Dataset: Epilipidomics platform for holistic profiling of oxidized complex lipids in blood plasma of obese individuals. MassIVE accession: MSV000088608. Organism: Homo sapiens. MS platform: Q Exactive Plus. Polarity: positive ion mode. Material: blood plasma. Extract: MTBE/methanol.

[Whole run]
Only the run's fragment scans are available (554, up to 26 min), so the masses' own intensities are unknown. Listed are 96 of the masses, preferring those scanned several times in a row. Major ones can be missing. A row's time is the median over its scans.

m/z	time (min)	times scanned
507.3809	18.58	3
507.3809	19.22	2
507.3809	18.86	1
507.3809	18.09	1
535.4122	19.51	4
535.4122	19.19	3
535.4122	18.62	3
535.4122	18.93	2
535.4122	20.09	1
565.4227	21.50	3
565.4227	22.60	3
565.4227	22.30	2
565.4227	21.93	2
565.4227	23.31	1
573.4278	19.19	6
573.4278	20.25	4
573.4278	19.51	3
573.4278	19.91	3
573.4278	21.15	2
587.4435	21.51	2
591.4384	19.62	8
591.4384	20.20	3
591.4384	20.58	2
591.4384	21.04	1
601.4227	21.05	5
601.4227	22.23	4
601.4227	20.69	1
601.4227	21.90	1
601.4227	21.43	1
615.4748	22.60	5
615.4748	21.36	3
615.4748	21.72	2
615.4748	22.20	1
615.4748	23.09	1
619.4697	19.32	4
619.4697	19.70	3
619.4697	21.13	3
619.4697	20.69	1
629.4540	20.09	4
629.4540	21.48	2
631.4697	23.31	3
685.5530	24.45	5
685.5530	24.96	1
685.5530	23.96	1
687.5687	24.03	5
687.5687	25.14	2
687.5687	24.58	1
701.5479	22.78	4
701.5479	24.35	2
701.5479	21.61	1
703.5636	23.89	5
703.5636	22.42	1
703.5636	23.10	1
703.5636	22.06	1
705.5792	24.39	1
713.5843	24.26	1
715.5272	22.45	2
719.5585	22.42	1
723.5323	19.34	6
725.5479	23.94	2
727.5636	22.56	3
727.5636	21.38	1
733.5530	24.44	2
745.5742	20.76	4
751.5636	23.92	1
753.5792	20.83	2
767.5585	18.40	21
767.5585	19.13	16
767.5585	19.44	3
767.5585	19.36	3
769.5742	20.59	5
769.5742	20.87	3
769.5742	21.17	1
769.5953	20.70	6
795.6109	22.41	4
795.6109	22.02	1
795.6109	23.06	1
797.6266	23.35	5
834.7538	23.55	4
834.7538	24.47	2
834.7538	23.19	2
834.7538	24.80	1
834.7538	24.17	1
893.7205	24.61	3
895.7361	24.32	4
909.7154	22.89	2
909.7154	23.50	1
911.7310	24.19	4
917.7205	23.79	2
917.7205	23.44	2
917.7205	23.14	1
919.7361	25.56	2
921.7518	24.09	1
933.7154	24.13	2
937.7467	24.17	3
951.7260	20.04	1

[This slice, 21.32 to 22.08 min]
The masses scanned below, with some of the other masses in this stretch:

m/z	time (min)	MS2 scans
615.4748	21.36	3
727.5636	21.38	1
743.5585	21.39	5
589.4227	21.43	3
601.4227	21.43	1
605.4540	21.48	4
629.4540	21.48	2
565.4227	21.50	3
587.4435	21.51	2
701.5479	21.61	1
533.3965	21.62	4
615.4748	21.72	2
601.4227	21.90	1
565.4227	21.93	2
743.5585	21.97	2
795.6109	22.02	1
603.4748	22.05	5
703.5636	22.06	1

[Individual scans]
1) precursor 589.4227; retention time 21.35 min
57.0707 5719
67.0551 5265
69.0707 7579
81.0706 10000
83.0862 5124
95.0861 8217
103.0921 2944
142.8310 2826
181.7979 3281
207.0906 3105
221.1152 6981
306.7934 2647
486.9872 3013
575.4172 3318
Best ion formula, uncertain: C32H62O7P+. A better scan would help confirm this. Estimated probability 0.70.
Fragment ions:
  m/z 57.0707 C4H9+
  m/z 67.0551 C5H7+
  m/z 69.0707 C5H9+
  m/z 81.0706 C6H9+
  m/z 83.0862 C6H11+
  m/z 95.0861 C7H11+

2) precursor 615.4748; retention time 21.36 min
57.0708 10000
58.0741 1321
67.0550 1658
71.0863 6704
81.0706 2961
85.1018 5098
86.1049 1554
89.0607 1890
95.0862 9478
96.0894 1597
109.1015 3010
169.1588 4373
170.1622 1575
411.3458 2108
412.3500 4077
Small ions: 109.1015 C8H13+, 95.0862 C7H11+, 85.1018 C6H13+, 81.0706 C6H9+, 67.0550 C5H7+.

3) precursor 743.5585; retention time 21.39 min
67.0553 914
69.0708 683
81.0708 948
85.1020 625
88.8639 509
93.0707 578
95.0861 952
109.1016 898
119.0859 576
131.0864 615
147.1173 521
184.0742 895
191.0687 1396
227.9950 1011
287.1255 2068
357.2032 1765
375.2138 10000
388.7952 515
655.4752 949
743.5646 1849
Best ion formula, uncertain: C47H76NaO5+.

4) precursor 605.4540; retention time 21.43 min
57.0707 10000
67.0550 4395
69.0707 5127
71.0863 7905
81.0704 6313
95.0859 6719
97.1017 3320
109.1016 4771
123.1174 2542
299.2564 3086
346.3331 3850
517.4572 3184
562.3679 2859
Best ion formula, uncertain: C33H66O7P+. This ion alone may not settle the call. Estimated probability 0.52.
Fragment ions:
  m/z 57.0707 C4H9+
  m/z 67.0550 C5H7+
  m/z 69.0707 C5H9+
  m/z 71.0863 C5H11+
  m/z 81.0704 C6H9+
  m/z 95.0859 C7H11+
  m/z 97.1017 C7H13+
  m/z 109.1016 C8H13+
  m/z 123.1174 C9H15+

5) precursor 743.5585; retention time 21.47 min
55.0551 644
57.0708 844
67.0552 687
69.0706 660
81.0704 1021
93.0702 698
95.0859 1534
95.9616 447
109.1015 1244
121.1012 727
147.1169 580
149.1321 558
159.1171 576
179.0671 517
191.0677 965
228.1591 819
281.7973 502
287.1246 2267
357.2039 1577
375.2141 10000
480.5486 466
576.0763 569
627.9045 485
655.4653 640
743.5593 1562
Best ion formula, uncertain: C47H76NaO5+.

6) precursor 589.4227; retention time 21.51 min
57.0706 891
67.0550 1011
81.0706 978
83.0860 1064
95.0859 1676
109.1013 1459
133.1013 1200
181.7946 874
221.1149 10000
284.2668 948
Best ion formula, uncertain: C32H62O7P+. A better scan would help confirm this.

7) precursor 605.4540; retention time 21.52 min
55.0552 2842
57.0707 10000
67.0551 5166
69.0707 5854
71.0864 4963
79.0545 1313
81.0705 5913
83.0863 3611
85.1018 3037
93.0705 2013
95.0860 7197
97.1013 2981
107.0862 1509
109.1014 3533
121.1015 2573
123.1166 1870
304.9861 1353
Small ions: 121.1015 C9H13+, 109.1014 C8H13+, 107.0862 C8H11+, 97.1013 C7H13+, 95.0860 C7H11+, 93.0705 C7H9+, 85.1018 C6H13+, 83.0863 C6H11+, 81.0705 C6H9+, 79.0545 C6H7+.

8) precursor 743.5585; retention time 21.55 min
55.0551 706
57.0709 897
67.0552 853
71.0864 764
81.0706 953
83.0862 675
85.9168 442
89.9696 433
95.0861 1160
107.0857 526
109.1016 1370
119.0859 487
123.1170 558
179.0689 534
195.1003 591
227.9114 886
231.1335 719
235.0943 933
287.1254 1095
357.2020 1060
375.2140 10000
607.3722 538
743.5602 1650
Small ions: 123.1170 C9H15+, 109.1016 C8H13+, 107.0857 C8H11+, 95.0861 C7H11+, 83.0862 C6H11+, 81.0706 C6H9+.

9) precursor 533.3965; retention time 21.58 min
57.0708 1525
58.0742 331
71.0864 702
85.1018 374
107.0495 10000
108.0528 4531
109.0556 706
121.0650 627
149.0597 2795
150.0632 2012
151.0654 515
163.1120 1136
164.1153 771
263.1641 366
Small ions: 163.1120 C11H15O+, 121.0650 C8H9O+, 107.0495 C7H7O+.

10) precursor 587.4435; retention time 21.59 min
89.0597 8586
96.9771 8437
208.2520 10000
Best ion formula, uncertain: C33H64O6P+. A better scan would help confirm this.

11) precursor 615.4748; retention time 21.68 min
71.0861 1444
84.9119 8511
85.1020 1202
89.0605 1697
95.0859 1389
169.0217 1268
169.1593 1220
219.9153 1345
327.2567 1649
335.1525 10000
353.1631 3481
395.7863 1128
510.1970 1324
Small ions: 169.1593 C11H21O+, 95.0859 C7H11+, 89.0605 C4H9O2+, 85.1020 C6H13+, 71.0861 C5H11+. Often a marker: 89.0605 (polyethylene glycol unit); isomers are possible.

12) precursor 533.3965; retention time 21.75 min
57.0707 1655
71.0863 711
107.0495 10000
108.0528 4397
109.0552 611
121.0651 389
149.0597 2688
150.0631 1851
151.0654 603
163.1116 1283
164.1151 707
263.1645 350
Small ions: 107.0495 C7H7O+, 71.0863 C5H11+.

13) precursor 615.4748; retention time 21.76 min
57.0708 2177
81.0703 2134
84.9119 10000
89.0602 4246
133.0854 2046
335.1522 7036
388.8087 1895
Small ions: 89.0602 C4H9O2+, 81.0703 C6H9+. Often a marker: 89.0602 (polyethylene glycol unit); isomers are possible.

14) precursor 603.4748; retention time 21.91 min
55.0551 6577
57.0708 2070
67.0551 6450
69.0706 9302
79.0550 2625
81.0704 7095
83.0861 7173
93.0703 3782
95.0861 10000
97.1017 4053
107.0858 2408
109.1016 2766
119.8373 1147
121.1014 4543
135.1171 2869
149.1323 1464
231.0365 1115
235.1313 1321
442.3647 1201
Ranked ion formulas (unconfirmed): C34H68O6P+, score 0.73. The first would be C34H67O6P as [M+H]+. Under C34H68O6P+: peaks explained: 149.1323 C11H17+, 135.1171 C10H15+, 121.1014 C9H13+, 109.1016 C8H13+, 107.0858 C8H11+, 97.1017 C7H13+, 95.0861 C7H11+, 93.0703 C7H9+, 83.0861 C6H11+, 81.0704 C6H9+, 79.0550 C6H7+, 69.0706 C5H9+, 67.0551 C5H7+, 57.0708 C4H9+, 55.0551 C4H7+.

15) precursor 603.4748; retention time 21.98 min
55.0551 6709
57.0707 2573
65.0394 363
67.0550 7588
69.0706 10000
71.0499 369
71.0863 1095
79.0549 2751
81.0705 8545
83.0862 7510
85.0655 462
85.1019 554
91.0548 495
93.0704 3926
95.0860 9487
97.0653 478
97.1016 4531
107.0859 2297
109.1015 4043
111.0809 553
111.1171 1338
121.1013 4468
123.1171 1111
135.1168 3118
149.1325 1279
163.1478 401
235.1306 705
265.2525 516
Small ions: 123.1171 C9H15+, 121.1013 C9H13+, 111.1171 C8H15+, 111.0809 C7H11O+, 109.1015 C8H13+, 107.0859 C8H11+, 97.1016 C7H13+, 95.0860 C7H11+, 93.0704 C7H9+, 85.1019 C6H13+, 83.0862 C6H11+, 81.0705 C6H9+, 79.0549 C6H7+, 69.0706 C5H9+.

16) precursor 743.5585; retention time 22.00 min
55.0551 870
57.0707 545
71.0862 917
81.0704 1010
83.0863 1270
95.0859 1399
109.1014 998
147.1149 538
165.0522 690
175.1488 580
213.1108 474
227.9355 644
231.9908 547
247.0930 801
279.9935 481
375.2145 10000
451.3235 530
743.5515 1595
Small ions: 109.1014 C8H13+, 95.0859 C7H11+, 83.0863 C6H11+, 81.0704 C6H9+, 71.0862 C5H11+.

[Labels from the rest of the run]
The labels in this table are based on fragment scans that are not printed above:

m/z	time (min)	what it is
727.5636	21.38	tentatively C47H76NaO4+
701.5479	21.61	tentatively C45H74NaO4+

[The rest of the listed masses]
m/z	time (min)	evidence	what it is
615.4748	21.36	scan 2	unknown
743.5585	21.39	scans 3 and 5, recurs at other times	tentatively C47H76NaO5+ (perhaps background, or a peak's tail)
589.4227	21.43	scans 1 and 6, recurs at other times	tentatively C32H62O7P+ (perhaps background, or a peak's tail)
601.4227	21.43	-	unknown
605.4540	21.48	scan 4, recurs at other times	tentatively C33H66O7P+ (perhaps background, or a peak's tail)
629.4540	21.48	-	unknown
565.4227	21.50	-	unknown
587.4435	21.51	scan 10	tentatively C33H64O6P+
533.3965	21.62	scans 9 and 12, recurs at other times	unknown (perhaps background, or a peak's tail)
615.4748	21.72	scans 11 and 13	unknown
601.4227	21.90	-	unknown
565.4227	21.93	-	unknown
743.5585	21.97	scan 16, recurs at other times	unknown (perhaps background, or a peak's tail)
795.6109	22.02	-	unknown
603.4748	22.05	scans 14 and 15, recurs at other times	unknown (perhaps background, or a peak's tail)
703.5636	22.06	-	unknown